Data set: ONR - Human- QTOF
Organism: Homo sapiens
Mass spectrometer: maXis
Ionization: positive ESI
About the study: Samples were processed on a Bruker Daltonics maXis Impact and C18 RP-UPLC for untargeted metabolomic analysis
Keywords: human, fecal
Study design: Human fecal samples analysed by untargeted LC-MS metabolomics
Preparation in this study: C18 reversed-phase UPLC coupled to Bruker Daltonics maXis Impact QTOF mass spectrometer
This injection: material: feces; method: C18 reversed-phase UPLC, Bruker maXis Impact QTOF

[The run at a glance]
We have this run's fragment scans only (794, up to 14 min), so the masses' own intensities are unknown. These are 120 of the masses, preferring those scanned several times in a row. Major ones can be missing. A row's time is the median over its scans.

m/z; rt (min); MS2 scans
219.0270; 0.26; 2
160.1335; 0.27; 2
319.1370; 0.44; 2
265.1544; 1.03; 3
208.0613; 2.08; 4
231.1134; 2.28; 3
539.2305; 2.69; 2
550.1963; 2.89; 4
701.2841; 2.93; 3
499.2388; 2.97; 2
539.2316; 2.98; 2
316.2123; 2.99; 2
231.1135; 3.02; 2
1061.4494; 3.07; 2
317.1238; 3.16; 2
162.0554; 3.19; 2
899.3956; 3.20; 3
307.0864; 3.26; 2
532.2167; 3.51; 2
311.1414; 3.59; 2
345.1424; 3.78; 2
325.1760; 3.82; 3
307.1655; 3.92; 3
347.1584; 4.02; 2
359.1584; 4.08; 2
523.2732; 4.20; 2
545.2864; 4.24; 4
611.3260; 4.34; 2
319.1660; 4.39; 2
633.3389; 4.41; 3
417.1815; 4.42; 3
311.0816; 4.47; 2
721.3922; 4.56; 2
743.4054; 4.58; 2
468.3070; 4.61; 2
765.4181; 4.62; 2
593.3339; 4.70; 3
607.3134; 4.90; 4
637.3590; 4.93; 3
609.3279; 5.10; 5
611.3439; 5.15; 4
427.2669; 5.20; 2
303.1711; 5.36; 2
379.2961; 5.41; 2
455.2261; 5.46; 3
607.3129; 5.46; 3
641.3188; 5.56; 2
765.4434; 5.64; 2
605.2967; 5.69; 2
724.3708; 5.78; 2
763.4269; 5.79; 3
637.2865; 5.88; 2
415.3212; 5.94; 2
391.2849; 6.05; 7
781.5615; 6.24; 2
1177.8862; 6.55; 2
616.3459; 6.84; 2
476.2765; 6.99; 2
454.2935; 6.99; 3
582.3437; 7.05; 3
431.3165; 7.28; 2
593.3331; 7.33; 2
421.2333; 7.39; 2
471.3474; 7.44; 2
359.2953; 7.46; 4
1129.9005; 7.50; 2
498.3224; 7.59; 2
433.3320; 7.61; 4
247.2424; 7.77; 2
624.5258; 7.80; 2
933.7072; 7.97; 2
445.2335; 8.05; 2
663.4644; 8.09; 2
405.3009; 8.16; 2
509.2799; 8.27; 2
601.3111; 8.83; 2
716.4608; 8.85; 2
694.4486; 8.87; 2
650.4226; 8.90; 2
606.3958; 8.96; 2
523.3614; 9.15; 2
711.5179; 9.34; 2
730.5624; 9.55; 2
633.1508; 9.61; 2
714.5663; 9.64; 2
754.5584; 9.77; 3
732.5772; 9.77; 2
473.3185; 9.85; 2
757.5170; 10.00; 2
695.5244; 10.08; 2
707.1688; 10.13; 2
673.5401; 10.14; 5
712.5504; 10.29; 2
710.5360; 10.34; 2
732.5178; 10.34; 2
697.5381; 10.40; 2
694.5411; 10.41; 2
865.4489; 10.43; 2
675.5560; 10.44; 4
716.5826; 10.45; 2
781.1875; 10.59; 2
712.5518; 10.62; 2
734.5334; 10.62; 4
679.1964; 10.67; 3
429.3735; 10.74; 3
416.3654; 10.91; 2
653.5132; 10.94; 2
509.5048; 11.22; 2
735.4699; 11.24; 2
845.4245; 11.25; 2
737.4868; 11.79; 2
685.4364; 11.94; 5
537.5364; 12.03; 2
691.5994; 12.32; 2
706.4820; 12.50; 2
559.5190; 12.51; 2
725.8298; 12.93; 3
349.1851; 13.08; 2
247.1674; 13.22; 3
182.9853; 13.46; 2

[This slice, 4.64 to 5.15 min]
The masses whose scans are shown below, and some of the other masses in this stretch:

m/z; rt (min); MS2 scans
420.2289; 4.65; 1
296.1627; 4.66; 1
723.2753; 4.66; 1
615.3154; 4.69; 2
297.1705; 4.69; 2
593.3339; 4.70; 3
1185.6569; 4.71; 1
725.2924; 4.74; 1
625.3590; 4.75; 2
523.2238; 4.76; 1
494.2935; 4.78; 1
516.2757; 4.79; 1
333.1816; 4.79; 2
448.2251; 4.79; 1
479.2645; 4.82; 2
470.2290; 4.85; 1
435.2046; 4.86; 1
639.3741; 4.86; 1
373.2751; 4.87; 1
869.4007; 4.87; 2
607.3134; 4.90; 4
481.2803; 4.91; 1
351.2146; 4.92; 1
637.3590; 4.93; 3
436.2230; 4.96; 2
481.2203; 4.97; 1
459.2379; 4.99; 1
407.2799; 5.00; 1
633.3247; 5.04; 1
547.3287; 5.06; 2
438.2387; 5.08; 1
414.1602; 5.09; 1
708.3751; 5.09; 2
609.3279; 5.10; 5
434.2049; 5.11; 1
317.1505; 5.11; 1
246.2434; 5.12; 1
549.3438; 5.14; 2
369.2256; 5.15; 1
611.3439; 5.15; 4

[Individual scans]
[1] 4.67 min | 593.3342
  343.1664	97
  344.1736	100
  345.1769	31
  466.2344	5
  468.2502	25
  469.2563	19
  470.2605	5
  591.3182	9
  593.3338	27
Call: C33H45N4O6+; most likely C33H44N4O6 as [M+H]+. No structure assigned. Confidence 0.88.
Possible structures for C33H44N4O6 [M+H]+ (probability):
- CCC1=C(C)C(=O)NC1CC1=NC(=Cc2[nH]c(CC3NC(=O)C(CC)C3C)c(C)c2CCC(=O)O)C(CCC(=O)O)=C1C (in silico), p=12%
- CCC=C(C)C(Cc1[nH]c(C=C2N=C(CC3NC(=O)C(C)=C3CC)C(C)=C2CCC(=O)O)c(CCC(=O)O)c1C)NC=O, p=4%
- none of these, p=84%
Peak assignments:
- m/z 593.3338 C33H45N4O6+ (precursor)
- m/z 468.2502 C26H34N3O5+
- m/z 466.2344 C26H32N3O5+
- m/z 344.1736 C19H24N2O4+•
- m/z 343.1664 C19H23N2O4+

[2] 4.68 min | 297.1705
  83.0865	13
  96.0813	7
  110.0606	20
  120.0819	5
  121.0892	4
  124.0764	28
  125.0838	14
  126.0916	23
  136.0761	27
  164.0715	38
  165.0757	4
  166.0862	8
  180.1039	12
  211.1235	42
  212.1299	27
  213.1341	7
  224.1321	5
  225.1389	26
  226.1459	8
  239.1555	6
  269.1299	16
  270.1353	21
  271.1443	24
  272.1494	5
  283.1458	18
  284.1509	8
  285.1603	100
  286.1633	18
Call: Fragments with one fitting formula: 136.0761 C8H10NO+, 126.0916 C7H12NO+, 124.0764 C7H10NO+, 110.0606 C6H8NO+, 96.0813 C6H10N+. No formula scored well. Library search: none.

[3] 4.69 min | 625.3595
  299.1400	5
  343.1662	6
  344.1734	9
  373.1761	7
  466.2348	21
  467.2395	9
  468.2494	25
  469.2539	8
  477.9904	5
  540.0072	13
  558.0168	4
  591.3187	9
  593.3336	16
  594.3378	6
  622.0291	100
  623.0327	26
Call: The ion is C34H49N4O7+. A better scan would help confirm this. Much of the strong signal is not assigned to this ion.

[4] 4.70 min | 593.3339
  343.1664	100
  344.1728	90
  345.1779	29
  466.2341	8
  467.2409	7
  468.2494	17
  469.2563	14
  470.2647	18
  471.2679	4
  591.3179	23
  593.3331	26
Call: C33H45N4O6+; most likely C33H44N4O6 as [M+H]+. No structure assigned.

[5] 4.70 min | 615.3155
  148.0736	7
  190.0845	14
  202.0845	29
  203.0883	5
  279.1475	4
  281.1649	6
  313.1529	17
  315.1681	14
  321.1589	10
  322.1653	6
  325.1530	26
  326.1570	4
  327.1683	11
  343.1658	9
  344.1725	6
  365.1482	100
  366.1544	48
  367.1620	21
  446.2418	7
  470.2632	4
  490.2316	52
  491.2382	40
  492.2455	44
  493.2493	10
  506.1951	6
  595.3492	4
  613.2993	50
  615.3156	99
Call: Comes out with scan 1, and together they fit one molecule, C33H44N4O6, as [M+H]+ there and [M+Na]+ here. Tentatively Urobilinogen, CCC1=C(C)C(Cc2[nH]c(Cc3[nH]c(CC4NC(=O)C(C)=C4CC)c(C)c3CCC(=O)O)c(CCC(=O)O)c2C)NC1=O (C33H44N4O6, [M+Na]+). Confidence 0.62. Class: Tetrapyrroles and derivatives.
Possible structures for C33H44N4O6 [M+Na]+ (probability):
- Urobilinogen, CCC1=C(C)C(Cc2[nH]c(Cc3[nH]c(CC4NC(=O)C(C)=C4CC)c(C)c3CCC(=O)O)c(CCC(=O)O)c2C)NC1=O, p=62%
- CCC1=C(C)C(Cc2[nH]c(Cc3[nH]c(CC4NC(=O)C(CC)=C4C)c(C)c3CCC(=O)O)c(CCC(=O)O)c2C)NC1=O, p=5%
- none of these, p=33%
Peak assignments:
- m/z 615.3156 C33H44N4NaO6+ (precursor)
- m/z 490.2316 C26H33N3NaO5+
- m/z 470.2632 C24H37N3NaO5+
- m/z 446.2418 C25H33N3NaO3+
- m/z 367.1620 C16H23N4O6+
- m/z 365.1482 C19H22N2NaO4+
- m/z 343.1658 C19H23N2O4+
- m/z 325.1530 C17H22N2NaO3+
- m/z 322.1653 C17H24NO5+
- m/z 321.1589 C18H22N2NaO2+
- m/z 313.1529 C16H22N2NaO3+
- m/z 281.1649 C18H21N2O+
- m/z 279.1475 C16H20N2NaO+
- m/z 202.0845 C10H13NNaO2+
- m/z 190.0845 C9H13NNaO2+
- m/z 148.0736 C7H11NNaO+

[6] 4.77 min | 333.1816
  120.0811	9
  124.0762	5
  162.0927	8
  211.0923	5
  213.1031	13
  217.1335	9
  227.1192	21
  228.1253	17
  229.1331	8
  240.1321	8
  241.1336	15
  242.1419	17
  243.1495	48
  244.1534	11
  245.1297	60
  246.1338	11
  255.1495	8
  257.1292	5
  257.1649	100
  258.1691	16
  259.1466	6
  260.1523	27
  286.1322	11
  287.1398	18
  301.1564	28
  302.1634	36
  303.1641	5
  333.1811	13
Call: C18H25N2O4+; most likely C18H24N2O4 as [M+H]+. No structure assigned. Confidence 0.91.
Peak assignments:
- m/z 333.1811 C18H25N2O4+ (precursor)
- m/z 302.1634 C17H22N2O3+•
- m/z 301.1564 C17H21N2O3+
- m/z 287.1398 C16H19N2O3+
- m/z 286.1322 C16H18N2O3+•
- m/z 260.1523 C15H20N2O2+•
- m/z 257.1649 C16H21N2O+
- m/z 257.1292 C15H17N2O2+
- m/z 255.1495 C16H19N2O+
- m/z 245.1297 C14H17N2O2+
- m/z 243.1495 C15H19N2O+
- m/z 242.1419 C15H18N2O+•
- m/z 241.1336 C15H17N2O+
- m/z 227.1192 C14H15N2O+
- m/z 217.1335 C13H17N2O+
- m/z 213.1031 C13H13N2O+
- m/z 162.0927 C10H12NO+
- m/z 124.0762 C7H10NO+
- m/z 120.0811 C8H10N+

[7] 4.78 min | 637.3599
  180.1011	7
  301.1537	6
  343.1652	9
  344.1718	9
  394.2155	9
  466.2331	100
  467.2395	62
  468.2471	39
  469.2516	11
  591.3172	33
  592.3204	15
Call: Ion formula probably C35H49N4O7+.

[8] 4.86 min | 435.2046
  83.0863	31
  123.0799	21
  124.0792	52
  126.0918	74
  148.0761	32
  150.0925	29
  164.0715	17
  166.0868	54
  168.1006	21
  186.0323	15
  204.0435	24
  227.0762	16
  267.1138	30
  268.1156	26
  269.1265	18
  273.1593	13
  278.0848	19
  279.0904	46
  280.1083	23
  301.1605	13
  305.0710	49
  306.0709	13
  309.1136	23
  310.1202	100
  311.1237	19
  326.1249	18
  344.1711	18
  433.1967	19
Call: Fragments with one fitting formula: 126.0918 C7H12NO+, 83.0863 C6H11+. No formula scored well. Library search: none.

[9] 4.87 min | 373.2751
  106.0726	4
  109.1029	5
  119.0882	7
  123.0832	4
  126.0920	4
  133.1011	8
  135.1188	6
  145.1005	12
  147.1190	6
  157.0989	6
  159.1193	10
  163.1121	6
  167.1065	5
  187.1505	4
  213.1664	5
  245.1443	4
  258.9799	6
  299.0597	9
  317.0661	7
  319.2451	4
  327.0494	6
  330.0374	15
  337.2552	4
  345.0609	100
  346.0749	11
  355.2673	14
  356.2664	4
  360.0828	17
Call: Fragments with one fitting formula: 163.1121 C11H15O+, 133.1011 C10H13+. No formula scored well. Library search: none.

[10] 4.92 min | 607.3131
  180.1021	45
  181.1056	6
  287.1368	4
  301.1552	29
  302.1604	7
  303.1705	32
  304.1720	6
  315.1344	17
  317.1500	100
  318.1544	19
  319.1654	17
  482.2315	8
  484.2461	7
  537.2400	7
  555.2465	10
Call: C33H43N4O7+; most likely C33H42N4O7 as [M+H]+. No structure assigned. Confidence 0.73.
Peak assignments:
- m/z 484.2461 C26H34N3O6+
- m/z 319.1654 C17H23N2O4+
- m/z 317.1500 C17H21N2O4+
- m/z 315.1344 C17H19N2O4+
- m/z 303.1705 C17H23N2O3+
- m/z 301.1552 C17H21N2O3+
- m/z 287.1368 C11H19N4O5+
- m/z 180.1021 C10H14NO2+

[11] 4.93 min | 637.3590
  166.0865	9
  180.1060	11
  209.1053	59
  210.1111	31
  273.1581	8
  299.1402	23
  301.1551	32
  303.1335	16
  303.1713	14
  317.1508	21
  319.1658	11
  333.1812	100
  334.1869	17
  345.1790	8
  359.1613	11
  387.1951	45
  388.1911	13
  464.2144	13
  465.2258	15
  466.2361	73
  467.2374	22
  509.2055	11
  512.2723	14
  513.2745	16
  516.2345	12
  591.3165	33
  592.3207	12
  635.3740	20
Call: Neutral losses: C2H6O to 591.3165. No formula scored well. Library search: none.

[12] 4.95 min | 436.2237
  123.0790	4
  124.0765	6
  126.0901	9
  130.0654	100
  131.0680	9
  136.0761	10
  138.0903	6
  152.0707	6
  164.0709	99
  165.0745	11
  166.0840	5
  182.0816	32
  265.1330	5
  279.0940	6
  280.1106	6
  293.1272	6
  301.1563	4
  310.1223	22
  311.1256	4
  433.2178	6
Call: Ion formula probably C25H30N3O4+. Confidence 0.66.
Peak assignments:
- m/z 301.1563 C17H21N2O3+
- m/z 182.0816 C9H12NO3+
- m/z 164.0709 C9H10NO2+
- m/z 152.0707 C8H10NO2+
- m/z 136.0761 C8H10NO+
- m/z 130.0654 C9H8N+
- m/z 124.0765 C7H10NO+

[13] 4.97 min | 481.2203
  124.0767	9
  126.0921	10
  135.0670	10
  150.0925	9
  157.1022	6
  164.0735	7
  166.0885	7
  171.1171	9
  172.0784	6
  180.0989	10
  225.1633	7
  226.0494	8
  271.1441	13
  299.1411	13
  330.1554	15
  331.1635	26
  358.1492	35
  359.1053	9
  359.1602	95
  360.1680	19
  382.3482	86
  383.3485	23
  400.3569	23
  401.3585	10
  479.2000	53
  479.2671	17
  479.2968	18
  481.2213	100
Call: Fragments with one fitting formula: 171.1171 C13H15+, 157.1022 C12H13+, 135.0670 C6H7N4+, 126.0921 C7H12NO+. No formula scored well. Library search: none.

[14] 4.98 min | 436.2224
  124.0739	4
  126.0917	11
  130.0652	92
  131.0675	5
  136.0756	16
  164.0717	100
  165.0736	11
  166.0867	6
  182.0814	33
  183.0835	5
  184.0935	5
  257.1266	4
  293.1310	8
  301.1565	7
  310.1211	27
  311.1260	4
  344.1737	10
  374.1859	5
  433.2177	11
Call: Ion formula probably C25H30N3O4+. Confidence 0.66.
Peak assignments:
- m/z 344.1737 C19H24N2O4+•
- m/z 310.1211 C19H18O4+•
- m/z 301.1565 C17H21N2O3+
- m/z 182.0814 C9H12NO3+
- m/z 166.0867 C9H12NO2+
- m/z 164.0717 C9H10NO2+
- m/z 136.0756 C8H10NO+
- m/z 130.0652 C9H8N+
- m/z 126.0917 C7H12NO+

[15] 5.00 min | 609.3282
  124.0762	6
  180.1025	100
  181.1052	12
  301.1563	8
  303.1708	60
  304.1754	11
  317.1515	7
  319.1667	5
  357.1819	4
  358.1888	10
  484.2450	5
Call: C33H45N4O7+; most likely C33H44N4O7 as [M+H]+. No structure assigned. Confidence 0.85.
Peak assignments:
- m/z 484.2450 C26H34N3O6+
- m/z 358.1888 C20H26N2O4+•
- m/z 357.1819 C20H25N2O4+
- m/z 319.1667 C17H23N2O4+
- m/z 317.1515 C17H21N2O4+
- m/z 303.1708 C17H23N2O3+
- m/z 301.1563 C17H21N2O3+
- m/z 180.1025 C10H14NO2+
- m/z 124.0762 C7H10NO+

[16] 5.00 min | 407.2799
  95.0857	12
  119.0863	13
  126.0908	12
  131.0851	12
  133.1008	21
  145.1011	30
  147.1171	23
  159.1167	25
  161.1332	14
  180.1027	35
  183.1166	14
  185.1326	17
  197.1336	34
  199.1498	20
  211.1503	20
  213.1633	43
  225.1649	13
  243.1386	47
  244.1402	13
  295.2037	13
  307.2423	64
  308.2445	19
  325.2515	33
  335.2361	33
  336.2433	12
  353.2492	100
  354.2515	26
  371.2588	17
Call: [M+H]+ of C24H38O5, probably 3-alpha-7-beta-12-keto, CC(CCC(=O)O)C1CCC2C3C(O)CC4CC(O)CCC4(C)C3CC(=O)C12C. Confidence 0.78.
Possible structures for C24H38O5 [M+H]+ (probability):
- 3-alpha-7-beta-12-keto, CC(CCC(=O)O)C1CCC2C3C(O)CC4CC(O)CCC4(C)C3CC(=O)C12C, p=78%
- CC(CCC(=O)O)C1CC(=O)C2C3CCC4CC(O)CCC4(C)C3CC(O)C12C, p=3%
- none of these, p=19%
Peak assignments:
- m/z 371.2588 C24H35O3+
- m/z 353.2492 C24H33O2+
- m/z 307.2423 C23H31+
- m/z 197.1336 C15H17+
- m/z 185.1326 C14H17+
- m/z 183.1166 C14H15+
- m/z 161.1332 C12H17+
- m/z 159.1167 C12H15+
- m/z 147.1171 C11H15+
- m/z 145.1011 C11H13+
- m/z 133.1008 C10H13+
- m/z 131.0851 C10H11+
- m/z 119.0863 C9H11+
- m/z 95.0857 C7H11+

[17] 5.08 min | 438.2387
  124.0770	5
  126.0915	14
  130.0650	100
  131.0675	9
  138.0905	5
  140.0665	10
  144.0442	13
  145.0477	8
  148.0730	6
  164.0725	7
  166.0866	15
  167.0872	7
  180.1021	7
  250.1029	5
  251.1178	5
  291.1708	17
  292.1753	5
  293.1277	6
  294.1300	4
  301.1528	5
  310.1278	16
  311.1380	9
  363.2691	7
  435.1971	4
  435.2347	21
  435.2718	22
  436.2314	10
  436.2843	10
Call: The ion is C25H32N3O4+. A better scan would help confirm this. Confidence 0.90.
Peak assignments:
- m/z 291.1708 C16H23N2O3+
- m/z 251.1178 C16H15N2O+
- m/z 180.1021 C10H14NO2+
- m/z 166.0866 C9H12NO2+
- m/z 148.0730 C4H10N3O3+
- m/z 144.0442 C9H6NO+
- m/z 130.0650 C9H8N+
- m/z 126.0915 C7H12NO+
- m/z 124.0770 C7H10NO+

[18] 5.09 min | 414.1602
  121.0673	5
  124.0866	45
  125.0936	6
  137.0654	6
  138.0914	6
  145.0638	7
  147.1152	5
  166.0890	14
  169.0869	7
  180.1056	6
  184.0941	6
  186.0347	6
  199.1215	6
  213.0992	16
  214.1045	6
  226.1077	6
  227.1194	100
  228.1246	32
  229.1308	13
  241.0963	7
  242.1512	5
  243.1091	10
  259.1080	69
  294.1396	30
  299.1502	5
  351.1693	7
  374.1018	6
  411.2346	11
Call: Fragments with one fitting formula: 169.0869 C9H13O3+, 138.0914 C8H12NO+. No formula scored well. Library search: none.

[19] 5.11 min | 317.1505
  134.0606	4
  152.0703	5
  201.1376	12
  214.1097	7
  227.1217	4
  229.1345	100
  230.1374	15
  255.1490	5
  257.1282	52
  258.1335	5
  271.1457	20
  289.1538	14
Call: C17H21N2O4+; most likely C17H20N2O4 as [M+H]+. No structure assigned. Confidence 0.97.
Peak assignments:
- m/z 271.1457 C16H19N2O2+
- m/z 255.1490 C16H19N2O+
- m/z 229.1345 C14H17N2O+
- m/z 152.0703 C8H10NO2+
- m/z 134.0606 C8H8NO+

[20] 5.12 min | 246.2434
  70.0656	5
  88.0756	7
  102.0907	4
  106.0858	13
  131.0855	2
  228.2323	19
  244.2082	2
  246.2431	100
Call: The ion is C14H32NO2+. Confidence 1.00.
Peak assignments:
- m/z 246.2431 C14H32NO2+ (precursor)
- m/z 228.2323 C14H30NO+

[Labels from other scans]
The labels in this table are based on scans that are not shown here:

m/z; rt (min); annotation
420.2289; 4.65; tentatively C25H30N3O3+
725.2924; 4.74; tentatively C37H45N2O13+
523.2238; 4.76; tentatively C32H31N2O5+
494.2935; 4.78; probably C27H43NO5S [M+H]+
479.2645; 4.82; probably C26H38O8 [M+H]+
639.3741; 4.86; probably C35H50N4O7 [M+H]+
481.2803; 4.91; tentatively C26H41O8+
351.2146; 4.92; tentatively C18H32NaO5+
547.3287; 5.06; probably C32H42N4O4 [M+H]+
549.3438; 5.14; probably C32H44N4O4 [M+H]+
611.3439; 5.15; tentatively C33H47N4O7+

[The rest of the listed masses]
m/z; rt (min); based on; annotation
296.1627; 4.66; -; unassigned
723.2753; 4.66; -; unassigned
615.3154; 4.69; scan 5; tentatively Urobilinogen, C33H44N4O6 [M+Na]+
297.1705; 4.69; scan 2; unassigned
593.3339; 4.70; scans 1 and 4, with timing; probably [M+H]+ of the molecule that gives 615.3154 (tentatively Urobilinogen)
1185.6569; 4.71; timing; probably [2M+H]+ of the molecule that gives 615.3154 (tentatively Urobilinogen)
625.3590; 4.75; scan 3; probably C34H49N4O7+ (the spectrum may be mixed)
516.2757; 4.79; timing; probably [M+Na]+ of the molecule that gives 494.2935 (C27H43NO5S)
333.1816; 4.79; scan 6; probably C18H24N2O4 [M+H]+
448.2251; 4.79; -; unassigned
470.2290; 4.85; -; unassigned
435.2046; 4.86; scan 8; unassigned
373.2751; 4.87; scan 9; unassigned
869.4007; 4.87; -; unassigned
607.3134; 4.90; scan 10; probably C33H42N4O7 [M+H]+
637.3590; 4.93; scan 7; tentatively C35H49N4O7+
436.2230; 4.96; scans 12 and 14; tentatively C25H30N3O4+
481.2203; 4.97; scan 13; unassigned
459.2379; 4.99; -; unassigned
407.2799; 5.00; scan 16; likely 3-alpha-7-beta-12-keto, C24H38O5 [M+H]+
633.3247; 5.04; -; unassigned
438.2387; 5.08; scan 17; probably C25H32N3O4+
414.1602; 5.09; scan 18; unassigned
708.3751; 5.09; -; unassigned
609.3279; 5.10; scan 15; probably C33H44N4O7 [M+H]+
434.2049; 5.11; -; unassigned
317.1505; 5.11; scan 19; probably C17H20N2O4 [M+H]+
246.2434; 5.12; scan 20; C14H32NO2+
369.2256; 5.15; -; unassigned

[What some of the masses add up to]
- At 4.69 min, 3 masses probably come from one molecule, tentatively Urobilinogen (C33H44N4O6): 615.3154 [M+Na]+, 593.3339 [M+H]+ and 1185.6569 [2M+H]+.
- At 4.78 min, 2 masses probably come from one molecule, C27H43NO5S: 494.2935 [M+H]+ and 516.2757 [M+Na]+.